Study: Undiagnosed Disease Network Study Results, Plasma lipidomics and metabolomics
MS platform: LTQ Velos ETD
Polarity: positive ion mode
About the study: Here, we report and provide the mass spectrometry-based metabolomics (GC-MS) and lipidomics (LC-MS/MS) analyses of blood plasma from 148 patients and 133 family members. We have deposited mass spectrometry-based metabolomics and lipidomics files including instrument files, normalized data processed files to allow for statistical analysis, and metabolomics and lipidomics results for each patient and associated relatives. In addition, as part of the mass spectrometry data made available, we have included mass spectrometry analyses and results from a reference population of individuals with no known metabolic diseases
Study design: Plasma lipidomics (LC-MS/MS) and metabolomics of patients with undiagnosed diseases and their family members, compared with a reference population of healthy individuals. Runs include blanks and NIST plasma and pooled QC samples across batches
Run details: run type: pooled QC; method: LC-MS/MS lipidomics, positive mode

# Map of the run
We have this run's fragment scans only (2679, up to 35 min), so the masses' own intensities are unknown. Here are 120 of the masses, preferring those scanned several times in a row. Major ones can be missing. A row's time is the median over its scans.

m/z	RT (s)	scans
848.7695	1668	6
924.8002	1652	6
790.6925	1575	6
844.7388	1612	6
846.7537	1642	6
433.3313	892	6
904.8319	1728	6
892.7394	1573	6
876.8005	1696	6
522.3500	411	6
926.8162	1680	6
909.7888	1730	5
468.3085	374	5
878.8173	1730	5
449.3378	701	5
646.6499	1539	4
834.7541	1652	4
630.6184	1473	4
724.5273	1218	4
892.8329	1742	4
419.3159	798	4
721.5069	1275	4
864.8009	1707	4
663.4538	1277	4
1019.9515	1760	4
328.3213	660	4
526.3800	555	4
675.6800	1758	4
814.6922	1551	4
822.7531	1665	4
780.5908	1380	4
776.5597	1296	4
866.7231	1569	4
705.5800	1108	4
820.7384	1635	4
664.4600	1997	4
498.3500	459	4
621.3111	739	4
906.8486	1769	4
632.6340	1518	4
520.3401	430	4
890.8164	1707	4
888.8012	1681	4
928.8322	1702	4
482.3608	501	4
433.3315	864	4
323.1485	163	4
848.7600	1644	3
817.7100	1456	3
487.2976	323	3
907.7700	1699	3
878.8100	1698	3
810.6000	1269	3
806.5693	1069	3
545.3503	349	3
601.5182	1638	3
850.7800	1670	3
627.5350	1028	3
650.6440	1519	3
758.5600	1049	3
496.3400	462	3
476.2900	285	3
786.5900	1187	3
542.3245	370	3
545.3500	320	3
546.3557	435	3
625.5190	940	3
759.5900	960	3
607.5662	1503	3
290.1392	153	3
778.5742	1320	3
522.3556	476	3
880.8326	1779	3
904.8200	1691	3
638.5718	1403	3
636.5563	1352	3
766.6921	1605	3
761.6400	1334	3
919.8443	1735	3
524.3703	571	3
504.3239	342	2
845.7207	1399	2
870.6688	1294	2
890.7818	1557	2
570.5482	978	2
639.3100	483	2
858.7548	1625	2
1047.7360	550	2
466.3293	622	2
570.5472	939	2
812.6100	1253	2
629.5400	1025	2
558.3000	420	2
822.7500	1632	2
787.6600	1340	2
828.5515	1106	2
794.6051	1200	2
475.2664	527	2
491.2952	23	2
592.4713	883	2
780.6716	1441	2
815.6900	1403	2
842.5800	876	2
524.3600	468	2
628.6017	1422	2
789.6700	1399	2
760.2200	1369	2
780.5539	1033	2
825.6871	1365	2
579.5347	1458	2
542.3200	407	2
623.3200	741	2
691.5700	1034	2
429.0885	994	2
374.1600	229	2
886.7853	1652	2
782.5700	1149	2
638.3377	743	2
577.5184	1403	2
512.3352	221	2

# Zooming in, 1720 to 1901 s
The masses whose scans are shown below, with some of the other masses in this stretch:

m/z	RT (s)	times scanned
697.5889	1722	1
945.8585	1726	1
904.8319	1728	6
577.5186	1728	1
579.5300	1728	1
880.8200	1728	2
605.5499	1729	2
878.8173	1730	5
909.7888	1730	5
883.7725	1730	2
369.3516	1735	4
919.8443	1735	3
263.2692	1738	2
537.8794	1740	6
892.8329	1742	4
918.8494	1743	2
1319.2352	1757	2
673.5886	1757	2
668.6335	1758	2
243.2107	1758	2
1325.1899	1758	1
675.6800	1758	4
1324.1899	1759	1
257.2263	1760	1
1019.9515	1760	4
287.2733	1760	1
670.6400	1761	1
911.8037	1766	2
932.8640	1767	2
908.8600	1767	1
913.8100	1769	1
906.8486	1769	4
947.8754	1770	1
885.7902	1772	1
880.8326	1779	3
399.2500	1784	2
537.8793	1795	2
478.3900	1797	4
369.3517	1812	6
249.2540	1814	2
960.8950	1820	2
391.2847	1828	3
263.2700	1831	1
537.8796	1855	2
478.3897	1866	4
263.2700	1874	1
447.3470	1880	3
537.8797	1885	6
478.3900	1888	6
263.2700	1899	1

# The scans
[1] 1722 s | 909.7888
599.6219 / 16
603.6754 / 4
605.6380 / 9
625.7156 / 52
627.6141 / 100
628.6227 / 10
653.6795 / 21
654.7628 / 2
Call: Best ion formula, uncertain: C57H106NaO6+. This ion alone may not settle the call.

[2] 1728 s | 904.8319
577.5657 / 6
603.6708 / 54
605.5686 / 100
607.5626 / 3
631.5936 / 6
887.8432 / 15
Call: Best ion formula, uncertain: C57H110NO6+. This scan alone may not settle the call.

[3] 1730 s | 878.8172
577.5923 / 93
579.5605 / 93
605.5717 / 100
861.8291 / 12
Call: Ion formula C55H108NO6+; adduct and structure open. Likely class: Glycerolipids. This scan alone may not settle the call.
Peak formulas, by exact mass: 577.5923 = C39H77O2+

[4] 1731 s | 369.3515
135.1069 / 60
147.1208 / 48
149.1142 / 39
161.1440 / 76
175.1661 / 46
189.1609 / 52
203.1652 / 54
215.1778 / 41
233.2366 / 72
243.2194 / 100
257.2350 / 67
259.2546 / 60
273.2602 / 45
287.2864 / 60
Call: Best ion formula, uncertain: C27H45+. This scan alone may not settle the call. Some main peaks are unassigned, so the spectrum may be mixed.

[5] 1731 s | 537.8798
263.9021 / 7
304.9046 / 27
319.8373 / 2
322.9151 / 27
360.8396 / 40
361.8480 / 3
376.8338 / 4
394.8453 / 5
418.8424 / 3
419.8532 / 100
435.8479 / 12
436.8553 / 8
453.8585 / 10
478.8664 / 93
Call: Likely inorganic or metal-containing ion.

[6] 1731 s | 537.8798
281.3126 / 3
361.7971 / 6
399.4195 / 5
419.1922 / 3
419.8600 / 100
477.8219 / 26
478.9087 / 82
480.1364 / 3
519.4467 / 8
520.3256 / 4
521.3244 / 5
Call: Likely inorganic or metal-containing ion. This scan alone may not settle the call.

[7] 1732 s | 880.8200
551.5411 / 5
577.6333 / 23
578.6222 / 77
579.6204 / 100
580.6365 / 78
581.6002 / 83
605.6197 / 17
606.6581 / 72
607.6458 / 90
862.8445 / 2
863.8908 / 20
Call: Best ion formula, uncertain: C55H108NO6+. What was isolated is the M+2 isotope of that ion.

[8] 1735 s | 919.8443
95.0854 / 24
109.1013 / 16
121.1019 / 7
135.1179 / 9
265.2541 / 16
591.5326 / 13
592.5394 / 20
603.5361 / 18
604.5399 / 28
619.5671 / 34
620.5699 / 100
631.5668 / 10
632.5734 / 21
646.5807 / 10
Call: Best ion formula, uncertain: C57H111N2O6+. This ion alone may not settle the call.
Peak formulas, by exact mass: 632.5734 = C41H76O4+• | 631.5668 = C41H75O4+ | 619.5671 = C40H75O4+ | 603.5361 = C39H71O4+ | 135.1179 = C10H15+ | 121.1019 = C9H13+ | 109.1013 = C8H13+ | 95.0854 = C7H11+

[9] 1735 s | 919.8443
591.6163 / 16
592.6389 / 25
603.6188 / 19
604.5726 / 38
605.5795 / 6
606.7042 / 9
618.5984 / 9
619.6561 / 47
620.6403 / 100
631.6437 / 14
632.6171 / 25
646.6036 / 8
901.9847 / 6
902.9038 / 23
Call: Best ion formula, uncertain: C57H111N2O6+. This ion alone may not settle the call.

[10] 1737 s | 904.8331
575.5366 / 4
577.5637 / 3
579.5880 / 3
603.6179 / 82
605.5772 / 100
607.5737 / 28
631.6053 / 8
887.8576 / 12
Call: Best ion formula, uncertain: C57H110NO6+.

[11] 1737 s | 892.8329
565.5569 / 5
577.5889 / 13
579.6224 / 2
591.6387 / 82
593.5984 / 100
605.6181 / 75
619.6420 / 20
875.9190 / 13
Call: Best ion formula, uncertain: C56H110NO6+. This scan alone may not settle the call.

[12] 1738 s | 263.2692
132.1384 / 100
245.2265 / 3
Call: Best ion formula, uncertain: C14H35N2O2+.
Peak formulas, by exact mass: 132.1384 = C7H18NO+

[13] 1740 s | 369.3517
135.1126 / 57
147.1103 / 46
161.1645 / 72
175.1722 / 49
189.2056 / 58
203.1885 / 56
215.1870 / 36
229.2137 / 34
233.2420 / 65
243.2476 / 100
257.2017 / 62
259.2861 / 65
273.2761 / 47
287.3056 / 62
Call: Best ion formula, uncertain: C27H45+. This scan alone may not settle the call. Some main peaks are unassigned, so the spectrum may be mixed.

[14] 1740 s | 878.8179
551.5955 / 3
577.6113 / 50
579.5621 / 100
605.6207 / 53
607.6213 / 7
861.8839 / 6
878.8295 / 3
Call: Best ion formula, uncertain: C55H108NO6+. This scan alone may not settle the call.

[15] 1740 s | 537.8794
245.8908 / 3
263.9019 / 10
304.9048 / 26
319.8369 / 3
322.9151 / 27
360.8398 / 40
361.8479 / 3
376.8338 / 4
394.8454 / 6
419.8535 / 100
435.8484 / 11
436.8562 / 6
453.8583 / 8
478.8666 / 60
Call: Likely inorganic or metal-containing ion.

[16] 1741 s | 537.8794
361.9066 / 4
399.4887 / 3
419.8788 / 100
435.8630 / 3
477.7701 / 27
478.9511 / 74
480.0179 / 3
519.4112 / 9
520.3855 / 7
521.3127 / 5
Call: Likely inorganic or metal-containing ion.

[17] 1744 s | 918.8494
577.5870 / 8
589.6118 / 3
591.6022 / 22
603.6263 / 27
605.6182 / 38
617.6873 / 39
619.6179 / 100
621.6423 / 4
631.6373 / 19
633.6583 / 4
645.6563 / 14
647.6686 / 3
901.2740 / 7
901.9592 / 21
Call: Best ion formula, uncertain: C58H112NO6+.

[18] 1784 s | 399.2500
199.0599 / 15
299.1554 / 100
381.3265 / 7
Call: Ion formula C18H40O7P+; adduct and structure open. This scan alone may not settle the call. Some main peaks are unassigned, so the spectrum may be mixed.

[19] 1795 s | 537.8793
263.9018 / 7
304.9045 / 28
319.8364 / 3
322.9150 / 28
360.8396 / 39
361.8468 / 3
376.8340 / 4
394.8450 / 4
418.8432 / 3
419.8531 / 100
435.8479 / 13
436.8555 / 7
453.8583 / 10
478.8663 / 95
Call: Likely inorganic or metal-containing ion.

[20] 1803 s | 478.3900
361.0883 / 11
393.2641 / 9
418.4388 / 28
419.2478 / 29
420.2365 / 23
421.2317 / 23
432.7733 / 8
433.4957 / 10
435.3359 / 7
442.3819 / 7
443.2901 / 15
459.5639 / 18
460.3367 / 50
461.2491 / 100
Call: Best ion formula, uncertain: C29H52NO4+. This scan alone may not settle the call.

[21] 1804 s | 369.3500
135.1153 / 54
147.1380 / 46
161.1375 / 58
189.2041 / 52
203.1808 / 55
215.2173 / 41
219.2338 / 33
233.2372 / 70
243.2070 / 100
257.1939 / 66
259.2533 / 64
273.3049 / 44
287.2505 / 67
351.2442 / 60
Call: Best ion formula, uncertain: C27H45+. This scan alone may not settle the call.

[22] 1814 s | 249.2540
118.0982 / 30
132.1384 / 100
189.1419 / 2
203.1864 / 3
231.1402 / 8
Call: By mass alone: 132.1384 C7H18NO+.

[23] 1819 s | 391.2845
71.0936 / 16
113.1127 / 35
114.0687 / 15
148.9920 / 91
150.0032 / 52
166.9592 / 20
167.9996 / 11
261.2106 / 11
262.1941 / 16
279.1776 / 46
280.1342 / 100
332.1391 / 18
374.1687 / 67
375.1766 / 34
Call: Best ion formula, uncertain: C24H39O4+. This scan alone may not settle the call. Some main peaks are unassigned, so the spectrum may be mixed.

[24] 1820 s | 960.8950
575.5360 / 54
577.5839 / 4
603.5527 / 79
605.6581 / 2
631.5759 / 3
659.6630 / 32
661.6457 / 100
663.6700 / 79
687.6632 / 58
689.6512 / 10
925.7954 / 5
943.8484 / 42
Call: Ion formula C61H118NO6+; adduct and structure open.

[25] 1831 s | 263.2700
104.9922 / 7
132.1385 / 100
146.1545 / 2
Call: Best ion formula, uncertain: C14H35N2O2+.
Peak formulas, by exact mass: 132.1385 = C7H18NO+

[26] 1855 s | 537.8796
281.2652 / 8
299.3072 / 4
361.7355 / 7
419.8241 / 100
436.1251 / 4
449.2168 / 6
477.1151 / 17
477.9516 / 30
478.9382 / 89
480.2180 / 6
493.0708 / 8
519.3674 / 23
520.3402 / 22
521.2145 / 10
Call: Likely inorganic or metal-containing ion. This scan alone may not settle the call.

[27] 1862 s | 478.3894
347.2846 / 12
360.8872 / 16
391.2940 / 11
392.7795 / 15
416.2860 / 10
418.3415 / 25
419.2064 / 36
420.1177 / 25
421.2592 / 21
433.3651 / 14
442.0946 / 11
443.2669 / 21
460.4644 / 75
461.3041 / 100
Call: Best ion formula, uncertain: C29H52NO4+. This scan alone may not settle the call.

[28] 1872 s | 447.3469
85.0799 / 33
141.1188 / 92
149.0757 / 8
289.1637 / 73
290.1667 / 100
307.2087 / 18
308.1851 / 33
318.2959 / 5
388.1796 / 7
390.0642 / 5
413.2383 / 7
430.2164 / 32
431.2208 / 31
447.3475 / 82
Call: Best ion formula, uncertain: C28H47O4+. This scan alone may not settle the call. Some main peaks are unassigned, so the spectrum may be mixed.

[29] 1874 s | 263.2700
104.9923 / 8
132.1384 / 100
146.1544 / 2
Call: Best ion formula, uncertain: C14H35N2O2+.
Peak formulas, by exact mass: 132.1384 = C7H18NO+

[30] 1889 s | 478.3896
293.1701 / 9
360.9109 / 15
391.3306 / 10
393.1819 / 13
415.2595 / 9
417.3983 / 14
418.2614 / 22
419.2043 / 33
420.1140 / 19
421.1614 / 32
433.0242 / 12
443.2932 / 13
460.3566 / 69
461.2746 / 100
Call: Best ion formula, uncertain: C29H52NO4+.

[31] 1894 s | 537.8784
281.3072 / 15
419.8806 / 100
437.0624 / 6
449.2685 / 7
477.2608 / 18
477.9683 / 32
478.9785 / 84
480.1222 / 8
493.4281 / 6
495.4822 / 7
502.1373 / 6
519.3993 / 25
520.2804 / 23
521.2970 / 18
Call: Likely inorganic or metal-containing ion. This scan alone may not settle the call.

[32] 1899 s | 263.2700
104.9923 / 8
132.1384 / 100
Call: Best ion formula, uncertain: C14H35N2O2+.
Peak formulas, by exact mass: 132.1384 = C7H18NO+

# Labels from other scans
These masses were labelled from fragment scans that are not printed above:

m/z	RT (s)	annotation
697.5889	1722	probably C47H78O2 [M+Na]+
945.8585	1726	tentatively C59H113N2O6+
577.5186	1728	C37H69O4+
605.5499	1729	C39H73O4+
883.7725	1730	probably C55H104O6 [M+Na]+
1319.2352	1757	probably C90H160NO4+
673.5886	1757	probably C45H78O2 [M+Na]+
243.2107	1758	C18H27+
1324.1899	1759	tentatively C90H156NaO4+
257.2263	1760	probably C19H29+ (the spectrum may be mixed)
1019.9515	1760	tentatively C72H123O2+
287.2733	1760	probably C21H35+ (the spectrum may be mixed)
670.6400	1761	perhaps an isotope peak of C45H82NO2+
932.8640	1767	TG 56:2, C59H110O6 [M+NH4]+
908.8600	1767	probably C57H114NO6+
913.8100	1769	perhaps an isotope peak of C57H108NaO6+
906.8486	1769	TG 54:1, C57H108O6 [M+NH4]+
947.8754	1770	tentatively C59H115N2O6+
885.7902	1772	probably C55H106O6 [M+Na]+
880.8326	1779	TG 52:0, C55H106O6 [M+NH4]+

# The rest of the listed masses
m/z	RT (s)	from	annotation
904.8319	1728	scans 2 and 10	tentatively C57H110NO6+
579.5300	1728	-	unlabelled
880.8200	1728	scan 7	perhaps an isotope peak of C55H108NO6+
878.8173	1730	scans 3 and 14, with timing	probably [M+NH4]+ of the molecule that gives 883.7725 (C55H104O6)
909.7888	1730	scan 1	tentatively C57H106NaO6+
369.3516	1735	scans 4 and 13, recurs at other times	tentatively C27H45+ (the spectrum may be mixed) (perhaps background, or a peak's tail)
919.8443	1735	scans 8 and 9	tentatively C57H111N2O6+
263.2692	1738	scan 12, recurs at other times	tentatively C14H35N2O2+ (perhaps background, or a peak's tail)
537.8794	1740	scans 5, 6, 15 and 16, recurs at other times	probably an inorganic or metal-containing ion (perhaps background, or a peak's tail)
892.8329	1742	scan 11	tentatively C56H110NO6+
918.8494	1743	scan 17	tentatively C58H112NO6+
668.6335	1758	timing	probably [M+NH4]+ of the molecule that gives 673.5886 (C45H78O2)
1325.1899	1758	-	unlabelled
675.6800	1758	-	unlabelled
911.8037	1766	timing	probably [M+Na]+ of the molecule that gives 906.8486 (TG 54:1)
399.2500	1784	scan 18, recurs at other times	probably C18H40O7P+ (the spectrum may be mixed) (perhaps background, or a peak's tail)
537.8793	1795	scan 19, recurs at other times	probably an inorganic or metal-containing ion (perhaps background, or a peak's tail)
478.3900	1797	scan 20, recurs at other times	tentatively C29H52NO4+ (perhaps background, or a peak's tail)
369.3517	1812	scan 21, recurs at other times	tentatively C27H45+ (perhaps background, or a peak's tail)
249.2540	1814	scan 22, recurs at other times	unlabelled (perhaps background, or a peak's tail)
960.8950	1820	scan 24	probably C61H118NO6+
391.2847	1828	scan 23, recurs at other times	tentatively C24H39O4+ (the spectrum may be mixed) (perhaps background, or a peak's tail)
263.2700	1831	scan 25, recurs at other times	tentatively C14H35N2O2+ (perhaps background, or a peak's tail)
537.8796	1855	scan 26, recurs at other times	probably an inorganic or metal-containing ion (perhaps background, or a peak's tail)
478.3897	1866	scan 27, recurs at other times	tentatively C29H52NO4+ (perhaps background, or a peak's tail)
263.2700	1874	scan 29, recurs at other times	tentatively C14H35N2O2+ (perhaps background, or a peak's tail)
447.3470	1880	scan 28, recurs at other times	tentatively C28H47O4+ (the spectrum may be mixed) (perhaps background, or a peak's tail)
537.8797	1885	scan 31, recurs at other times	probably an inorganic or metal-containing ion (perhaps background, or a peak's tail)
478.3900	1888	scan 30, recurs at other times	tentatively C29H52NO4+ (perhaps background, or a peak's tail)
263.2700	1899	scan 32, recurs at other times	tentatively C14H35N2O2+ (perhaps background, or a peak's tail)

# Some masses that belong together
- At 1730 s, 2 masses probably come from one molecule, C55H104O6: 883.7725 [M+Na]+ and 878.8173 [M+NH4]+.
- At 1757 s, 2 masses probably come from one molecule, C45H78O2: 673.5886 [M+Na]+ and 668.6335 [M+NH4]+.
- At 1769 s, 2 masses probably come from one molecule, TG 54:1 (C57H108O6): 906.8486 [M+NH4]+ and 911.8037 [M+Na]+.